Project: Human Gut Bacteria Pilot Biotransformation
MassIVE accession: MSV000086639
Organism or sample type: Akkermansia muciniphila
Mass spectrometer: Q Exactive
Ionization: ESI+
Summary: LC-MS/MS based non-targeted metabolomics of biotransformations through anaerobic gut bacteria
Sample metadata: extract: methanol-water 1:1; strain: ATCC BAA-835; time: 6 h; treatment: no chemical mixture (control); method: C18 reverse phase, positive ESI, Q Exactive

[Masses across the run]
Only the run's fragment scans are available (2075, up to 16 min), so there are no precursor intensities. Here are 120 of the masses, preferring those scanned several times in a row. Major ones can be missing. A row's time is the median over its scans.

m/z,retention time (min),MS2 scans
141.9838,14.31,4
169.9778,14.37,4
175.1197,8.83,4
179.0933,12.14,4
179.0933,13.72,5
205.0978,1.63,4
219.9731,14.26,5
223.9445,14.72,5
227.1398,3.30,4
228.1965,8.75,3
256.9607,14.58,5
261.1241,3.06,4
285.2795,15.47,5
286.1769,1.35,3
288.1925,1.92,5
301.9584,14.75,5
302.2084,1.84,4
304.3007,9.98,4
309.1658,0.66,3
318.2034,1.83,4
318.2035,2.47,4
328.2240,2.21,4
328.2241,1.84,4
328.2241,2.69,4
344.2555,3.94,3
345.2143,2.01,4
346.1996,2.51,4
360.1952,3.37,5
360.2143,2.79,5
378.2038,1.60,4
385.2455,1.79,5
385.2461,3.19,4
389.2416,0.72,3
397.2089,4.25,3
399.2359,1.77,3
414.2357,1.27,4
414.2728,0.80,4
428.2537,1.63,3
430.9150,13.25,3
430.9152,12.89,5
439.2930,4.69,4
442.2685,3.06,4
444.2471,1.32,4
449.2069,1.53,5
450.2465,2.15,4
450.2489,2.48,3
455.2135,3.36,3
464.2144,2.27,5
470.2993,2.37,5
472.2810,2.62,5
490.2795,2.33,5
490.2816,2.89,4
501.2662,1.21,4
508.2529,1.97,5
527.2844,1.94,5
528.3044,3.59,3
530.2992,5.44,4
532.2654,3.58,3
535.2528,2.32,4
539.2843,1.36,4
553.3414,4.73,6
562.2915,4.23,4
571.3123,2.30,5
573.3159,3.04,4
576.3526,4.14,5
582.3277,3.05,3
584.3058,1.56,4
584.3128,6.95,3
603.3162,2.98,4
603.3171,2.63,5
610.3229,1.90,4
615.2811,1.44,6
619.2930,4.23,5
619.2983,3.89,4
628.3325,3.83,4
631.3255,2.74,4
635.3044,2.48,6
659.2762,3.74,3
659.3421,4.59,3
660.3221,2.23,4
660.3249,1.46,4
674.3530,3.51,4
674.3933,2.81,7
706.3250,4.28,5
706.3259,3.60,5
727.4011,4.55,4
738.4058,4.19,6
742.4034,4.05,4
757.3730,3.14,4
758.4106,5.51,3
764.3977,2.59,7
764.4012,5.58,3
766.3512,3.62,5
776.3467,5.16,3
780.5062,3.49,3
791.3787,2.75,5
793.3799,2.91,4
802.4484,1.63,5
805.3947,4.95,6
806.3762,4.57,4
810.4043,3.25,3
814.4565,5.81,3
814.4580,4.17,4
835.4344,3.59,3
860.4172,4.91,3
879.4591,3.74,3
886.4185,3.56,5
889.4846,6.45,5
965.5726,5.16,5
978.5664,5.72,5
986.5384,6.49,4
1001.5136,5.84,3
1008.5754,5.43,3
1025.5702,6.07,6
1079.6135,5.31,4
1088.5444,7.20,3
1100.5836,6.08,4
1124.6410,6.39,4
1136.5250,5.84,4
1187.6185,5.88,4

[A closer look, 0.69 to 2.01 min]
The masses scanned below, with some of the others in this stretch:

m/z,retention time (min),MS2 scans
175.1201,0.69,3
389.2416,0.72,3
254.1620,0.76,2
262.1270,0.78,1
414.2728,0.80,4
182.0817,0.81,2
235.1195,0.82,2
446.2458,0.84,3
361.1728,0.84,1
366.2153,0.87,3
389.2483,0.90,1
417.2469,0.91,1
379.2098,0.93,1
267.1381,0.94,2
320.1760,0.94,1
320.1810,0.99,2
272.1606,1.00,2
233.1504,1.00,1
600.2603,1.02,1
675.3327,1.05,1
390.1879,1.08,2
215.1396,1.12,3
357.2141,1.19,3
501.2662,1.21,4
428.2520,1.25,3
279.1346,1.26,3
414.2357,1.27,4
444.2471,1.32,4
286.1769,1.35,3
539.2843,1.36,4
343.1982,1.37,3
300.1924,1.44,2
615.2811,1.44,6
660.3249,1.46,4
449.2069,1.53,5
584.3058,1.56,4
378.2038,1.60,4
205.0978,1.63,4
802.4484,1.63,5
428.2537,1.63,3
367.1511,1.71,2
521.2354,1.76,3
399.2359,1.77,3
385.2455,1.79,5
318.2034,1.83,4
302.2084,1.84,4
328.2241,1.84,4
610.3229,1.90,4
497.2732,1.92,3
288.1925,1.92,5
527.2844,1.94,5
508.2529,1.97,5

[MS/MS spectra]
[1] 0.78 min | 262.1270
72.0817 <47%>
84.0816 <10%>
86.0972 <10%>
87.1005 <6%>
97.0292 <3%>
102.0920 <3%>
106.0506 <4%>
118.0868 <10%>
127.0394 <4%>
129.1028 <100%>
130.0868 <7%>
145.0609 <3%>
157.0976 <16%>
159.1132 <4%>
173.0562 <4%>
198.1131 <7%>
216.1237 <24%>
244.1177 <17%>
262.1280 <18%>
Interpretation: Losses from the precursor: H2O to 244.1177. Small ions: 157.0976 C7H13N2O2+, 129.1028 C6H13N2O+, 118.0868 C5H12NO2+, 86.0972 C5H12N+, 84.0816 C5H10N+, 72.0817 C4H10N+. Formula: undetermined. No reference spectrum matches.

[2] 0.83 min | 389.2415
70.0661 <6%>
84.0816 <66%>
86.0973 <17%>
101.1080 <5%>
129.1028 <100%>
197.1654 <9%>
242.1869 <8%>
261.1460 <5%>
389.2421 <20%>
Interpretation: [M+H]+ of C17H32N4O6; a weak lead is Lys-Ile-Glu, CCC(C)C(NC(=O)C(N)CCCCN)C(=O)NC(CCC(=O)O)C(=O)O or something close to it. Estimated probability 0.51. Likely class: Polypeptides.
Peaks:
- 70.0661: C4H8N+
- 84.0816: C5H10N+
- 86.0973: C5H12N+
- 101.1080: C5H13N2+
- 129.1028: C6H13N2O+
- 197.1654: C11H21N2O+ (C6H12N2O5 lost)
- 242.1869: C12H24N3O2+ (C5H9NO4 lost)
- 261.1460: C11H21N2O5+ (C6H12N2O lost)
- 389.2421: precursor
Candidates for C17H32N4O6 [M+H]+, with the chance of each:
- 30% Lys-Ile-Glu, CCC(C)C(NC(=O)C(N)CCCCN)C(=O)NC(CCC(=O)O)C(=O)O
- 11% Lys-Leu-Glu, CC(C)CC(NC(=O)C(N)CCCCN)C(=O)NC(CCC(=O)O)C(=O)O
- 59% none of these

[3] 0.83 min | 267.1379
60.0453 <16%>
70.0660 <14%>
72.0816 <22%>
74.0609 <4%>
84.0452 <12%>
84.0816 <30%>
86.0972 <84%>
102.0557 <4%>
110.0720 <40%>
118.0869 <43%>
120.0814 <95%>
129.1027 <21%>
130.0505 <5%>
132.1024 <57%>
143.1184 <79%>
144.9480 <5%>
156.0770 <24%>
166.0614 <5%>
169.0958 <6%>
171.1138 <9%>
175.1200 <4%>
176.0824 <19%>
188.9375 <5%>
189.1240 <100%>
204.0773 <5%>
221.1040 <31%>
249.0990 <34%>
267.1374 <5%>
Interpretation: Tentative composition C10H23N2O4S+. Another ion of the same compound would help confirm this. Estimated probability 0.55.
Peaks:
- 60.0453: C2H6NO+
- 70.0660: C4H8N+ (C6H15NO4S lost)
- 72.0816: C4H10N+ (C6H13NO4S lost)
- 74.0609: C3H8NO+ (C7H15NO3S lost)
- 84.0452: C4H6NO+
- 84.0816: C5H10N+ (C5H13NO4S lost)
- 86.0972: C5H12N+ (C5H11NO4S lost)
- 102.0557: C4H8NO2+ (C6H15NO2S lost)
- 118.0869: C5H12NO2+ (C5H11NO2S lost)
- 120.0814: C8H10N+
- 129.1027: C6H13N2O+ (C4H10O3S lost)
- 130.0505: C5H8NO3+
- 132.1024: C6H14NO2+ (C4H9NO2S lost)
- 143.1184: C7H15N2O+ (C3H8O3S lost)
- 171.1138: C8H15N2O2+
- 189.1240: C8H17N2O3+ (C2H6OS lost)
- 267.1374: precursor

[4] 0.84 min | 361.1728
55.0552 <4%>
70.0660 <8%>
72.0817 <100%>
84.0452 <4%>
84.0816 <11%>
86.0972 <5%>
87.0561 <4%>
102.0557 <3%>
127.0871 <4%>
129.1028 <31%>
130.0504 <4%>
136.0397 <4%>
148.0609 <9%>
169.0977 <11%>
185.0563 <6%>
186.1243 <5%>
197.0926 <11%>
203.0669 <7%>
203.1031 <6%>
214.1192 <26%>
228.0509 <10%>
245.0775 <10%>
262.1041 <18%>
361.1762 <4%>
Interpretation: [M+H]+ of C14H24N4O7; a weak lead is Val-Asn-Glu, CC(C)C(N)C(=O)NC(CC(N)=O)C(=O)NC(CCC(=O)O)C(=O)O or something close to it. Estimated probability 0.61.
Peaks:
- 55.0552: C4H7+
- 70.0660: C4H8N+
- 72.0817: C4H10N+
- 84.0816: C5H10N+
- 86.0972: C5H12N+
- 87.0561: C3H7N2O+
- 127.0871: C6H11N2O+
- 129.1028: C6H13N2O+
- 136.0397: C7H6NO2+
- 148.0609: C5H10NO4+
- 169.0977: C8H13N2O2+ (C6H12N2O5 lost)
- 185.0563: C7H9N2O4+ (C7H16N2O3 lost)
- 186.1243: C8H16N3O2+ (C6H9NO5 lost)
- 197.0926: C9H13N2O3+ (C5H12N2O4 lost)
- 203.0669: C7H11N2O5+ (C7H14N2O2 lost)
- 203.1031: C8H15N2O4+ (C6H10N2O3 lost)
- 214.1192: C9H16N3O3+ (C5H9NO4 lost)
- 228.0509: C9H10NO6+ (C5H15N3O lost)
- 245.0775: C9H13N2O6+ (C5H12N2O lost)
- 262.1041: C9H16N3O6+ (C5H9NO lost)
- 361.1762: precursor

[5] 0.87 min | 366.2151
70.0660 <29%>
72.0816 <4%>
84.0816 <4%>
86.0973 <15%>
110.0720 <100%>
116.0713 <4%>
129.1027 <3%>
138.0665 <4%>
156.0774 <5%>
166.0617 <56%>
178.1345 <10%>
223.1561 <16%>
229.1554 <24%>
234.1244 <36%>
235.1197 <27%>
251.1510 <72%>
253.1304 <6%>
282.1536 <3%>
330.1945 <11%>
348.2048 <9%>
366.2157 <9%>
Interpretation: [M+H]+ of C17H27N5O4; a weak lead is CC(C)CC(N)C(=O)NC(Cc1cnc[nH]1)C(=O)N1CCCC1C(=O)O or something close to it. Estimated probability 0.53.
Peaks:
- 70.0660: C4H8N+
- 84.0816: C5H10N+
- 86.0973: C5H12N+
- 110.0720: C5H8N3+
- 116.0713: C5H10NO2+
- 156.0774: C6H10N3O2+
- 166.0617: C7H8N3O2+
- 178.1345: C10H16N3+ (C7H12N2O4 lost)
- 223.1561: C11H19N4O+ (C6H9NO3 lost)
- 229.1554: C11H21N2O3+ (C6H7N3O lost)
- 234.1244: C12H16N3O2+ (C5H12N2O2 lost)
- 235.1197: C11H15N4O2+ (C6H13NO2 lost)
- 251.1510: C12H19N4O2+ (C5H9NO2 lost)
- 253.1304: C11H17N4O3+ (C6H11NO lost)
- 330.1945: C17H24N5O2+ (2 H2O lost)
- 348.2048: C17H26N5O3+ (H2O lost)
- 366.2157: precursor
Candidates for C17H27N5O4 [M+H]+, with the chance of each:
- 39% CC(C)CC(N)C(=O)NC(Cc1cnc[nH]1)C(=O)N1CCCC1C(=O)O
- 17% CCC(C)C(N)C(=O)NC(Cc1cnc[nH]1)C(=O)N1CCCC1C(=O)O
- 44% none of these

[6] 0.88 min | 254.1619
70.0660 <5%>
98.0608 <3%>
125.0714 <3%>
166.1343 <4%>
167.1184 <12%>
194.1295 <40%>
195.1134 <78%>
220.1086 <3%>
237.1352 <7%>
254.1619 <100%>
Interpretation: [M+H]+ of C11H19N5O2; a weak lead is Verpacamide A, NC(N)=NCCCC1NC(=O)C2CCCN2C1=O or something close to it. Estimated probability 0.60. Likely class: Carboxylic acids and derivatives.
Peaks:
- 70.0660: C4H8N+ (C7H12N4O2 lost)
- 125.0714: C6H9N2O+ (C5H11N3O lost)
- 166.1343: C9H16N3+ (C2H4N2O2 lost)
- 167.1184: C9H15N2O+ (C2H5N3O lost)
- 194.1295: C10H16N3O+ (CH4N2O lost)
- 195.1134: C10H15N2O2+ (CH5N3 lost)
- 237.1352: C11H17N4O2+ (NH3 lost)
- 254.1619: precursor

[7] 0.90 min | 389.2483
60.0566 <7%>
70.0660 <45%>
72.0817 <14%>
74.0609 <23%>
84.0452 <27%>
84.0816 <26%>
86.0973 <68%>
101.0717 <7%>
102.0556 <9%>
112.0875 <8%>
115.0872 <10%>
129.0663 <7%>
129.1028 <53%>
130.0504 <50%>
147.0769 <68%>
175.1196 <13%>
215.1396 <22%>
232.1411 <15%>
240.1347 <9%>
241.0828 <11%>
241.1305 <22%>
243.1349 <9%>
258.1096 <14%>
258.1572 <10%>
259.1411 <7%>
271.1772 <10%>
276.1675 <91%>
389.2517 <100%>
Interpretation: Small ions: 147.0769 C5H11N2O3+, 130.0504 C5H8NO3+, 129.1028 C6H13N2O+, 129.0663 C5H9N2O2+, 115.0872 C5H11N2O+, 112.0875 C5H10N3+, 102.0556 C4H8NO2+, 101.0717 C4H9N2O+, 86.0973 C5H12N+, 84.0816 C5H10N+, 84.0452 C4H6NO+, 74.0609 C3H8NO+, 72.0817 C4H10N+, 70.0660 C4H8N+. Possible markers: 86.0973 (leucine or isoleucine immonium), 84.0816 (lysine or pipecolate immonium), 84.0452 (glutamate or glutamine fragment). Formula candidates: C19H37N2O4S+, score 0.42. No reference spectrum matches.

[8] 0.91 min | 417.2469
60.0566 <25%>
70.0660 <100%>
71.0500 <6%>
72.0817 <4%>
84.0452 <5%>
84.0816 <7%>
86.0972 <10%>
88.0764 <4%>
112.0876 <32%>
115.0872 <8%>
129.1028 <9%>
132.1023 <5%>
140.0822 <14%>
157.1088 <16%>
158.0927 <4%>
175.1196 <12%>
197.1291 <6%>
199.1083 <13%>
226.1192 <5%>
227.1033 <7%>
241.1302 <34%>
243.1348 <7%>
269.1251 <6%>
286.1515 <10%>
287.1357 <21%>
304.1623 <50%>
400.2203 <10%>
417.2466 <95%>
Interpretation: [M+H]+ of C17H32N6O6; a weak lead is Arg-Glu-Ile, CCC(C)C(NC(=O)C(CCC(=O)O)NC(=O)C(N)CCCN=C(N)N)C(=O)O or something close to it. Estimated probability 0.52. Likely class: Polypeptides.
Peaks:
- 70.0660: C4H8N+
- 71.0500: C4H7O+
- 72.0817: C4H10N+
- 84.0452: C4H6NO+
- 84.0816: C5H10N+
- 86.0972: C5H12N+
- 112.0876: C5H10N3+
- 115.0872: C5H11N2O+
- 129.1028: C6H13N2O+
- 132.1023: C6H14NO2+
- 140.0822: C6H10N3O+
- 157.1088: C6H13N4O+
- 175.1196: C6H15N4O2+
- 197.1291: C10H17N2O2+
- 199.1083: C9H15N2O3+
- 226.1192: C10H16N3O3+ (C7H17N3O3 lost)
- 227.1033: C10H15N2O4+ (C7H18N4O2 lost)
- 241.1302: C10H17N4O3+ (C7H16N2O3 lost)
- 269.1251: C11H17N4O4+ (C6H16N2O2 lost)
- 286.1515: C11H20N5O4+ (C6H13NO2 lost)
- 287.1357: C11H19N4O5+ (C6H14N2O lost)
- 304.1623: C11H22N5O5+ (C6H11NO lost)
- 400.2203: C17H30N5O6+ (NH3 lost)
- 417.2466: precursor
Candidates for C17H32N6O6 [M+H]+, with the chance of each:
- 18% Arg-Glu-Ile, CCC(C)C(NC(=O)C(CCC(=O)O)NC(=O)C(N)CCCN=C(N)N)C(=O)O
- 11% Arg-Glu-Leu, CC(C)CC(NC(=O)C(CCC(=O)O)NC(=O)C(N)CCCN=C(N)N)C(=O)O
- 71% none of these

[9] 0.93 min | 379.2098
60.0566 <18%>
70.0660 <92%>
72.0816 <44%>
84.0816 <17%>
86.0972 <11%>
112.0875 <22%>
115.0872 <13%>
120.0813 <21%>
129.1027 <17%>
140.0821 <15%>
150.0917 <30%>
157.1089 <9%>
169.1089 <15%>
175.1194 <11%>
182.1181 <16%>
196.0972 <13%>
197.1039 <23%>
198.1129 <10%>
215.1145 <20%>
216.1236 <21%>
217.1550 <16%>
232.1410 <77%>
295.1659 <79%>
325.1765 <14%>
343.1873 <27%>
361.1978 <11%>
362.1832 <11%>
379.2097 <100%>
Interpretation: Likely Arg-Gly-Phe, NC(N)=NCCCC(N)C(=O)NCC(=O)NC(Cc1ccccc1)C(=O)O or a close isomer (C17H26N6O4, [M+H]+). Estimated probability 0.72. Likely class: Polypeptides.
Peaks:
- 70.0660: C4H8N+
- 72.0816: C4H10N+
- 84.0816: C5H10N+
- 86.0972: C5H12N+
- 112.0875: C5H10N3+
- 115.0872: C5H11N2O+
- 120.0813: C8H10N+
- 129.1027: C6H13N2O+
- 140.0821: C6H10N3O+
- 150.0917: C9H12NO+
- 157.1089: C6H13N4O+
- 169.1089: C7H13N4O+
- 175.1194: C6H15N4O2+
- 182.1181: C10H16NO2+ (C7H11N5O2 lost)
- 196.0972: C10H14NO3+ (C7H13N5O lost)
- 197.1039: C8H13N4O2+ (C9H14N2O2 lost)
- 198.1129: C10H16NO3+ (C7H11N5O lost)
- 215.1145: C8H15N4O3+ (C9H12N2O lost)
- 216.1236: C10H18NO4+ (C7H9N5 lost)
- 217.1550: C10H21N2O3+ (C7H6N4O lost)
- 232.1410: C8H18N5O3+ (C9H9NO lost)
- 295.1659: C15H23N2O4+ (C2H4N4 lost)
- 325.1765: C14H23N5O4+•
- 362.1832: C17H24N5O4+ (NH3 lost)
- 379.2097: precursor

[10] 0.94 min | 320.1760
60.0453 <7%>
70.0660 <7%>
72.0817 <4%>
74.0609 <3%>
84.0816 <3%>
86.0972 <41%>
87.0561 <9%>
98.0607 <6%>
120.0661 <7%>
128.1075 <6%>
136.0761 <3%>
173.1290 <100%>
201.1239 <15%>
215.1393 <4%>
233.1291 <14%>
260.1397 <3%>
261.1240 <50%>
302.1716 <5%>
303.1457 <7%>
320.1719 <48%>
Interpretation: Small ions: 173.1290 C8H17N2O2+, 128.1075 C7H14NO+, 120.0661 C4H10NO3+, 98.0607 C5H8NO+, 87.0561 C3H7N2O+, 86.0972 C5H12N+, 70.0660 C4H8N+. Possible markers: 86.0972 (leucine or isoleucine immonium). Formula: undetermined. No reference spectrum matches.

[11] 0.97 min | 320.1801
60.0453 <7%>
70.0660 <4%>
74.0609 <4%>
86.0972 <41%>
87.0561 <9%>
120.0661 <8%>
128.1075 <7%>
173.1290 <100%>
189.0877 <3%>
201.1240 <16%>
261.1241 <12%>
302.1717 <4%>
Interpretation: Small ions: 128.1075 C7H14NO+, 120.0661 C4H10NO3+, 87.0561 C3H7N2O+, 86.0972 C5H12N+. Possible markers: 86.0972 (leucine or isoleucine immonium). Formula: undetermined. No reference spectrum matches.

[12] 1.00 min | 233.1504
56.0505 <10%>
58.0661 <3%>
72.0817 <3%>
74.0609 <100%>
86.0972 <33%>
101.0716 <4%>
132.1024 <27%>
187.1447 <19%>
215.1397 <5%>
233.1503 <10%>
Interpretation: Likely formula C10H20N2O4 ([M+H]+, ion C10H21N2O4+). Estimated probability 0.99. Likely class: Carboxylic acids and derivatives.
Peaks:
- 56.0505: C3H6N+ (C7H15NO4 lost)
- 74.0609: C3H8NO+ (C7H13NO3 lost)
- 86.0972: C5H12N+ (C5H9NO4 lost)
- 101.0716: C4H9N2O+ (C6H12O3 lost)
- 132.1024: C6H14NO2+ (C4H7NO2 lost)
- 187.1447: C9H19N2O2+ (CH2O2 lost)
- 215.1397: C10H19N2O3+ (H2O lost)
- 233.1503: precursor

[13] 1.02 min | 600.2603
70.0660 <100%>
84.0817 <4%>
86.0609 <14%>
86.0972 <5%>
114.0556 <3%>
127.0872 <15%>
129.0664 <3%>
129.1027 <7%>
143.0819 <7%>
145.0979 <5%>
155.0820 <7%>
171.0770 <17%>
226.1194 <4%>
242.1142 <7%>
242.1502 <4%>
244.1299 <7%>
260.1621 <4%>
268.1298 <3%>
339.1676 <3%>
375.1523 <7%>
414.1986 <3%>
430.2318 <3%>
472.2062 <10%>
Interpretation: Small ions: 171.0770 C7H11N2O3+, 155.0820 C7H11N2O2+, 143.0819 C6H11N2O2+, 129.1027 C6H13N2O+, 127.0872 C6H11N2O+, 86.0609 C4H8NO+, 70.0660 C4H8N+. Possible markers: 70.0660 (proline immonium). Formula: undetermined. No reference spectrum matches.

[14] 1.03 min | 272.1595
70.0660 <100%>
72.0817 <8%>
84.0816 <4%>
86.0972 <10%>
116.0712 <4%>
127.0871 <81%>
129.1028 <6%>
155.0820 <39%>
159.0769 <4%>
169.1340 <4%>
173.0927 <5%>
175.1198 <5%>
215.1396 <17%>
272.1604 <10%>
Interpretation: Small ions: 155.0820 C7H11N2O2+, 129.1028 C6H13N2O+, 127.0871 C6H11N2O+, 86.0972 C5H12N+, 72.0817 C4H10N+, 70.0660 C4H8N+. Possible markers: 70.0660 (proline immonium). Formula: undetermined. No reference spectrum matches.

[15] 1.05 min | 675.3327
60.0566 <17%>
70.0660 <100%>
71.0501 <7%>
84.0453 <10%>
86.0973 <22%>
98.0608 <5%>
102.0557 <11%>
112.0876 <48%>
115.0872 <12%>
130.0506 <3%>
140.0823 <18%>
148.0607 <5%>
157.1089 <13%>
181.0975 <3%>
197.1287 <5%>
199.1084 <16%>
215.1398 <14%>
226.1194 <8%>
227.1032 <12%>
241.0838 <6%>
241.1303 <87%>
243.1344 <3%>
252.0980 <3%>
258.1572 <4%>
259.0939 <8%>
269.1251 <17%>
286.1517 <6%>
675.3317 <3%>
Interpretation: [M+H]+ of C27H46N8O12; a weak lead is CC(C)CC(NC(=O)C(CCC(=O)O)NC(=O)C(N)CCCN=C(N)N)C(=O)NC(CCC(=O)O)C(=O)NC(CCC(=O)O)C(=O)O or something close to it. Estimated probability 0.50. Likely class: Polypeptides.
Peaks:
- 70.0660: C4H8N+
- 71.0501: C4H7O+
- 84.0453: C4H6NO+
- 86.0973: C5H12N+
- 98.0608: C5H8NO+
- 102.0557: C4H8NO2+
- 112.0876: C5H10N3+
- 115.0872: C5H11N2O+
- 140.0823: C6H10N3O+
- 148.0607: C5H10NO4+
- 157.1089: C6H13N4O+
- 197.1287: C10H17N2O2+
- 199.1084: C9H15N2O3+
- 215.1398: C10H19N2O3+
- 226.1194: C10H16N3O3+
- 227.1032: C10H15N2O4+
- 241.1303: C10H17N4O3+
- 675.3317: precursor

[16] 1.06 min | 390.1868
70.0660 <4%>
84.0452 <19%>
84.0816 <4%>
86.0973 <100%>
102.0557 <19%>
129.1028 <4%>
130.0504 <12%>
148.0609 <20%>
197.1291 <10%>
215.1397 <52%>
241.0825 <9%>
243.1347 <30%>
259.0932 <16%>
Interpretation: [M+H]+ of C16H27N3O8; a weak lead is Leu-Glu-Glu, CC(C)CC(N)C(=O)NC(CCC(=O)O)C(=O)NC(CCC(=O)O)C(=O)O or something close to it. Estimated probability 0.52. Likely class: Polypeptides.
Peaks:
- 70.0660: C4H8N+
- 84.0452: C4H6NO+
- 86.0973: C5H12N+
- 102.0557: C4H8NO2+
- 129.1028: C6H13N2O+
- 130.0504: C5H8NO3+
- 148.0609: C5H10NO4+
- 197.1291: C10H17N2O2+ (C6H11NO6 lost)
- 215.1397: C10H19N2O3+ (C6H9NO5 lost)
- 241.0825: C10H13N2O5+ (C6H15NO3 lost)
- 243.1347: C11H19N2O4+ (C5H9NO4 lost)
- 259.0932: C10H15N2O6+ (C6H13NO2 lost)
Candidates for C16H27N3O8 [M+H]+, with the chance of each:
- 40% Leu-Glu-Glu, CC(C)CC(N)C(=O)NC(CCC(=O)O)C(=O)NC(CCC(=O)O)C(=O)O
- 6% Ile-Glu-Glu, CCC(C)C(N)C(=O)NC(CCC(=O)O)C(=O)NC(CCC(=O)O)C(=O)O
- 54% none of these

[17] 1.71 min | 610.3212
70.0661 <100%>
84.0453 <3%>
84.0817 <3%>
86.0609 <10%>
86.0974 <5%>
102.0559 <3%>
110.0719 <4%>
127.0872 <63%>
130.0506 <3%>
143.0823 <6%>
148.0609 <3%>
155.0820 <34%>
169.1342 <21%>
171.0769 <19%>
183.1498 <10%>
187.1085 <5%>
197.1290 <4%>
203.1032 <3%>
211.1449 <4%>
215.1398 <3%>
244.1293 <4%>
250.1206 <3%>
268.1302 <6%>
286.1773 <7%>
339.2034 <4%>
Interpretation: Likely formula C27H43N7O9 ([M+H]+, ion C27H44N7O9+). Estimated probability 0.94.
Peaks:
- 70.0661: C4H8N+
- 86.0609: C4H8NO+
- 86.0974: C5H12N+
- 127.0872: C6H11N2O+
- 143.0823: C6H11N2O2+
- 155.0820: C7H11N2O2+
- 169.1342: C9H17N2O+
- 171.0769: C7H11N2O3+
- 183.1498: C10H19N2O+
- 187.1085: C8H15N2O3+
- 244.1293: C10H18N3O4+
- 268.1302: C12H18N3O4+
- 286.1773: C13H24N3O4+

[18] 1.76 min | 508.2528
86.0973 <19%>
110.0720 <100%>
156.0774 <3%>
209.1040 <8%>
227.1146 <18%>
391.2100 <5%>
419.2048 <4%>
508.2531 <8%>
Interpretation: Likely formula C22H33N7O7 ([M+H]+, ion C22H34N7O7+). Estimated probability 0.96. Likely class: Polypeptides.
Peaks:
- 86.0973: C5H12N+
- 110.0720: C5H8N3+
- 209.1040: C9H13N4O2+
- 227.1146: C9H15N4O3+
- 391.2100: C18H27N6O4+ (C4H7NO3 lost)
- 508.2531: precursor
Candidates for C22H33N7O7 [M+H]+, with the chance of each:
- 21% CCC(C)C(NC(=O)CNC(=O)C1CCC(=O)N1)C(=O)NC(Cc1cnc[nH]1)C(=O)NC(C)C(=O)O (in silico)
- 79% none of these

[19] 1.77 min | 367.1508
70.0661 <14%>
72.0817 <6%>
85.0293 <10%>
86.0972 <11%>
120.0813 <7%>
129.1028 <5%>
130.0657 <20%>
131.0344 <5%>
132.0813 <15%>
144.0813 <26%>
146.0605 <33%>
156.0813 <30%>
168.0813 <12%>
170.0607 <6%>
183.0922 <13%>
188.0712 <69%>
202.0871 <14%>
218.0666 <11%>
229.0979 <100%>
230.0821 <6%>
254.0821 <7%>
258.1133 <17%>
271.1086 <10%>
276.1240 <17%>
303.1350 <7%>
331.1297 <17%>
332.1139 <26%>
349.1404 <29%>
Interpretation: C17H22N2O7, [M+H]+: 1-beta-D-Glucopyranosyl-L-tryptophan or an isomer (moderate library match). NC(Cc1cn(C2OC(CO)C(O)C(O)C2O)c2ccccc12)C(=O)O.
Peaks:
- 85.0293: C4H5O2+
- 130.0657: C9H8N+
- 132.0813: C9H10N+
- 144.0813: C10H10N+
- 146.0605: C9H8NO+
- 156.0813: C11H10N+
- 168.0813: C12H10N+ (C5H13NO7 lost)
- 170.0607: C11H8NO+ (C6H15NO6 lost)
- 183.0922: C12H11N2+ (C5H12O7 lost)
- 188.0712: C11H10NO2+ (C6H13NO5 lost)
- 202.0871: C12H12NO2+ (C5H11NO5 lost)
- 218.0666: C8H12NO6+ (C9H11NO lost)
- 229.0979: C13H13N2O2+ (C4H10O5 lost)
- 230.0821: C13H12NO3+ (C4H11NO4 lost)
- 258.1133: C15H16NO3+ (C2H7NO4 lost)
- 276.1240: C15H18NO4+ (C2H5NO3 lost)
- 303.1350: C16H19N2O4+ (CH2O2 + H2O lost)
- 332.1139: C17H18NO6+ (H2O + NH3 lost)

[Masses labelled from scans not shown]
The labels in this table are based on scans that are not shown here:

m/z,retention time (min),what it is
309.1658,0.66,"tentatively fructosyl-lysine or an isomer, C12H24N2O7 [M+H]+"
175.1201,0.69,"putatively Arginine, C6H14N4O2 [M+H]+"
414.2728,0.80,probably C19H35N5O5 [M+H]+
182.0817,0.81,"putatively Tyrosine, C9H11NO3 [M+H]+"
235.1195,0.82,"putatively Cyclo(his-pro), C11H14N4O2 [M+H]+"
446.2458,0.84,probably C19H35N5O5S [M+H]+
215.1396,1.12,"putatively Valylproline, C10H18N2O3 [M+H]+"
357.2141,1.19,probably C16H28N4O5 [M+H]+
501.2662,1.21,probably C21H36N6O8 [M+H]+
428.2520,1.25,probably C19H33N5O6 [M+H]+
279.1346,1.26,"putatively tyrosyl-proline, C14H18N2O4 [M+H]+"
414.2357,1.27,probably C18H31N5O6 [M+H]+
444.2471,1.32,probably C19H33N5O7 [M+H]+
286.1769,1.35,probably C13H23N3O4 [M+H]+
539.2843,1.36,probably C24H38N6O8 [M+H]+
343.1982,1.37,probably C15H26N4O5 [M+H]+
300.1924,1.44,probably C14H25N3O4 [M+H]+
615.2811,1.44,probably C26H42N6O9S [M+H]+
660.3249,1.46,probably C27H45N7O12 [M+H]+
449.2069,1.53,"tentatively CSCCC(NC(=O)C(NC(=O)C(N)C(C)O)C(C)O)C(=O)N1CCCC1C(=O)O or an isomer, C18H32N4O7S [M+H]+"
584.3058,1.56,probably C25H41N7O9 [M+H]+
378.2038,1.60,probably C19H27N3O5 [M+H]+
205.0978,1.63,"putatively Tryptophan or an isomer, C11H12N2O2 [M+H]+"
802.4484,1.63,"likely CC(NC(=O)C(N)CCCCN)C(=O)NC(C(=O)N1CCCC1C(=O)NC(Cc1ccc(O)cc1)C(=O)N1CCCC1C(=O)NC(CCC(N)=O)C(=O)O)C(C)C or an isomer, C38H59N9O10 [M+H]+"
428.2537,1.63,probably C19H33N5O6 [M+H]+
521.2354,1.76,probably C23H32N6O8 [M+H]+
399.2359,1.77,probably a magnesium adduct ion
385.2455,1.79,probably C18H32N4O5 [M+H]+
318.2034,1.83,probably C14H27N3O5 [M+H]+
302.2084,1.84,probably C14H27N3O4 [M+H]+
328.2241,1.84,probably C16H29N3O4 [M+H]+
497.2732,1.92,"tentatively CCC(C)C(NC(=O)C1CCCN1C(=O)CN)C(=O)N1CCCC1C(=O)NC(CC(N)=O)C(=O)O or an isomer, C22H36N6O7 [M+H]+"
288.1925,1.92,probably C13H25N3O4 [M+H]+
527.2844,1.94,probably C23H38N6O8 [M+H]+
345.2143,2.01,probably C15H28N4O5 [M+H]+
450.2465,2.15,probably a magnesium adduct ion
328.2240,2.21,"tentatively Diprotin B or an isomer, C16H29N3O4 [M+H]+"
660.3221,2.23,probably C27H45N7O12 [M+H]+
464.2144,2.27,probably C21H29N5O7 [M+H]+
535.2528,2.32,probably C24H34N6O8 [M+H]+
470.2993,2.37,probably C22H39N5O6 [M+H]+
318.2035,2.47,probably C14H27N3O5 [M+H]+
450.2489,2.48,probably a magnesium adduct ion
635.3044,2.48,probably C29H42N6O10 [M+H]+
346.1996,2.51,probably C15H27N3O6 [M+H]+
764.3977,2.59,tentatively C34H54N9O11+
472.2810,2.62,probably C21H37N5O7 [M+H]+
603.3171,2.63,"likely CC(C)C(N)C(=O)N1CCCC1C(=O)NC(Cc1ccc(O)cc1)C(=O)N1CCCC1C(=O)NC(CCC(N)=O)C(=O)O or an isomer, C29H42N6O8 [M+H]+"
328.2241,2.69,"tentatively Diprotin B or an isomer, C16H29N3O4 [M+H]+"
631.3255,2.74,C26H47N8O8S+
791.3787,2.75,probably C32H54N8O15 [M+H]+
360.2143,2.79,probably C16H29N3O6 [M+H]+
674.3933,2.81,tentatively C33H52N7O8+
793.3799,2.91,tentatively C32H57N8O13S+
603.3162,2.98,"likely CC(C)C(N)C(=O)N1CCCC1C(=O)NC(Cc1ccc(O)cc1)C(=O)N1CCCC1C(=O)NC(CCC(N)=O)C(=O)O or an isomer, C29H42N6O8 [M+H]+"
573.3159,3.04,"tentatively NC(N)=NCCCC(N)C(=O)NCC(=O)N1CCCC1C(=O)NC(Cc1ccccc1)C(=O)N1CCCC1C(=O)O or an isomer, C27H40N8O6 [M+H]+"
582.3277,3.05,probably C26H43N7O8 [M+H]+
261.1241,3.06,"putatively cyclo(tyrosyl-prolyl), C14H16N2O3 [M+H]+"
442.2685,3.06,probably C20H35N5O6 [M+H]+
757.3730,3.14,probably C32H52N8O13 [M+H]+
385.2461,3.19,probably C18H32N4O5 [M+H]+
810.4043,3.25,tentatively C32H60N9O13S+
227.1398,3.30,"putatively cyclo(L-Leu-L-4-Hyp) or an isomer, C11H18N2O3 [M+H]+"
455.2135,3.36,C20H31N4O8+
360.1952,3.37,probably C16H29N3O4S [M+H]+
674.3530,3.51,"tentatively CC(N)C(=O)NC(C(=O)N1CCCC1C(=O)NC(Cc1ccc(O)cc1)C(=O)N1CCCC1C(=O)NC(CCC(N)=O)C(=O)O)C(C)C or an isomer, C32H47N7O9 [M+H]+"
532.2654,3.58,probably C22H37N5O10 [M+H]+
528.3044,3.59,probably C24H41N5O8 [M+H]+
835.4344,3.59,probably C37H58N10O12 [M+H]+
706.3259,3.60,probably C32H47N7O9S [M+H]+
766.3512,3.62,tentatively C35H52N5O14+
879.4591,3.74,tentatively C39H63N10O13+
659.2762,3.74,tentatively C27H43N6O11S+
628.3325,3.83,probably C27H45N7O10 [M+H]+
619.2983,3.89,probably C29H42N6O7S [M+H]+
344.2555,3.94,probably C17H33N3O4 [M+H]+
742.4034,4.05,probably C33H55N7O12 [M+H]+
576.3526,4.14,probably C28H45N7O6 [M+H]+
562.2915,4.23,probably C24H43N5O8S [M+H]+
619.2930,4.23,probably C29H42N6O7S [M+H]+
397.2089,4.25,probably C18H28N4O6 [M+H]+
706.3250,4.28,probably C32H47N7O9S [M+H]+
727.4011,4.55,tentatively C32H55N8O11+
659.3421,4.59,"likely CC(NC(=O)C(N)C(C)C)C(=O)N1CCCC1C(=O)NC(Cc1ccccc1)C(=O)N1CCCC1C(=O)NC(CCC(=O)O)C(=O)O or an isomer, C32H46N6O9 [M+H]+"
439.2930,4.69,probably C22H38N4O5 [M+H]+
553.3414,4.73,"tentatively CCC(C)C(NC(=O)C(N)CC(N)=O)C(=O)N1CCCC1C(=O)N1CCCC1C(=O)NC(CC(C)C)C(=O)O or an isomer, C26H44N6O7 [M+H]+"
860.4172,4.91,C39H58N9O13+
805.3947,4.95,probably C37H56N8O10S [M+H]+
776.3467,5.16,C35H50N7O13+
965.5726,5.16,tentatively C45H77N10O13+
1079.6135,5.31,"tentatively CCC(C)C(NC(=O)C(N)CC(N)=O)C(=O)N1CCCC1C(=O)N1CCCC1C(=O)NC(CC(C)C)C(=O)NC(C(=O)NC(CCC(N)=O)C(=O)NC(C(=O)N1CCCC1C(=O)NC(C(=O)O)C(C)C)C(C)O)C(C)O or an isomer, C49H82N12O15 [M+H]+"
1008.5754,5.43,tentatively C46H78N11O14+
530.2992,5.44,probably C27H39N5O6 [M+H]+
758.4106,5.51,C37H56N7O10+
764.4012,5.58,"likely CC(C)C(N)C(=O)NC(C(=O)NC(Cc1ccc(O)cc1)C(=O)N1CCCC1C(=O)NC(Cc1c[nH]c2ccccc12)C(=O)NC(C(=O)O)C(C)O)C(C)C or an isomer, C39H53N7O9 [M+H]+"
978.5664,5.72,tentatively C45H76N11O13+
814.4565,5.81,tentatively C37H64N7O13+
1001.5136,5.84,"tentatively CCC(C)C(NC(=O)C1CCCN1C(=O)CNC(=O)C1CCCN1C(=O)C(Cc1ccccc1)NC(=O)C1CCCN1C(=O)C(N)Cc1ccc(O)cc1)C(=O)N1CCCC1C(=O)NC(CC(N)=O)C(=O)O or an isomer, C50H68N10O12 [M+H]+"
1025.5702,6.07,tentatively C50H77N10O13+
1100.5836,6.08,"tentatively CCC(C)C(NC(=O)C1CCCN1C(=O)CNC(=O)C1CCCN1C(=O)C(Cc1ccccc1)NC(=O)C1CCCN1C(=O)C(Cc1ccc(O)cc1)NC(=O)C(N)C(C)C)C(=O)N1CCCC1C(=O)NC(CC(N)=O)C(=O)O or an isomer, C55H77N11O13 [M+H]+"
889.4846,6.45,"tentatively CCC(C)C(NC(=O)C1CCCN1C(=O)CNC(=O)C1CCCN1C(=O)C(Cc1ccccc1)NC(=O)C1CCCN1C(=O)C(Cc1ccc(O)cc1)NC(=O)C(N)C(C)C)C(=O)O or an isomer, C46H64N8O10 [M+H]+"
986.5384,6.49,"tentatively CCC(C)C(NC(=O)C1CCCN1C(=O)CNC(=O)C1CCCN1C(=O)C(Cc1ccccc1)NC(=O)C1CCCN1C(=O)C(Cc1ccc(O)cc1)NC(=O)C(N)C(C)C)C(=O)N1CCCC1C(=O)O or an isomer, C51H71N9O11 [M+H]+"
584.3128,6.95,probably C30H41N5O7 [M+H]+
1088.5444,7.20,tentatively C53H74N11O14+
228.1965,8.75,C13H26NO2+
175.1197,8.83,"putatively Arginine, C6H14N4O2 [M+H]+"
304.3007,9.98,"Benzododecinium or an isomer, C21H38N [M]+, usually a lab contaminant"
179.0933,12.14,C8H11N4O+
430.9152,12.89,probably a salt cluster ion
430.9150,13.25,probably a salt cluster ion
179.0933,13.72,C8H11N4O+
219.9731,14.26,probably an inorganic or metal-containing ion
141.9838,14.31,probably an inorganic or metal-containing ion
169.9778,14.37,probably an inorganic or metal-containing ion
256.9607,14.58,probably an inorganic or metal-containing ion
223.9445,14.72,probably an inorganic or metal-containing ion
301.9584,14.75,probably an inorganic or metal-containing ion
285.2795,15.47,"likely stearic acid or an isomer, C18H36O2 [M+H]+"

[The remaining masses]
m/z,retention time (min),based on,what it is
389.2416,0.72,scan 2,"tentatively Lys-Ile-Glu or an isomer, C17H32N4O6 [M+H]+"
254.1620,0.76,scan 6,"tentatively Verpacamide A or an isomer, C11H19N5O2 [M+H]+"
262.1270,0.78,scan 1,unlabelled
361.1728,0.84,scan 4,"tentatively Val-Asn-Glu or an isomer, C14H24N4O7 [M+H]+"
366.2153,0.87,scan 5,"tentatively CC(C)CC(N)C(=O)NC(Cc1cnc[nH]1)C(=O)N1CCCC1C(=O)O or an isomer, C17H27N5O4 [M+H]+"
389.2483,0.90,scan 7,unlabelled
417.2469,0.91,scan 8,"tentatively Arg-Glu-Ile or an isomer, C17H32N6O6 [M+H]+"
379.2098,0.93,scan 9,"likely Arg-Gly-Phe or an isomer, C17H26N6O4 [M+H]+"
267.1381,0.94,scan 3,tentatively C10H23N2O4S+
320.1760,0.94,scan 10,unlabelled
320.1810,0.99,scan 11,unlabelled
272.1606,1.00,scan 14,unlabelled
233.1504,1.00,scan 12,probably C10H20N2O4 [M+H]+
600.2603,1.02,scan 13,unlabelled
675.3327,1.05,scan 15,"tentatively CC(C)CC(NC(=O)C(CCC(=O)O)NC(=O)C(N)CCCN=C(N)N)C(=O)NC(CCC(=O)O)C(=O)NC(CCC(=O)O)C(=O)O or an isomer, C27H46N8O12 [M+H]+"
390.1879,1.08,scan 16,"tentatively Leu-Glu-Glu or an isomer, C16H27N3O8 [M+H]+"
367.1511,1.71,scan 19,"tentatively 1-beta-D-Glucopyranosyl-L-tryptophan or an isomer, C17H22N2O7 [M+H]+"
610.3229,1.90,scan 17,probably C27H43N7O9 [M+H]+
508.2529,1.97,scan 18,probably C22H33N7O7 [M+H]+
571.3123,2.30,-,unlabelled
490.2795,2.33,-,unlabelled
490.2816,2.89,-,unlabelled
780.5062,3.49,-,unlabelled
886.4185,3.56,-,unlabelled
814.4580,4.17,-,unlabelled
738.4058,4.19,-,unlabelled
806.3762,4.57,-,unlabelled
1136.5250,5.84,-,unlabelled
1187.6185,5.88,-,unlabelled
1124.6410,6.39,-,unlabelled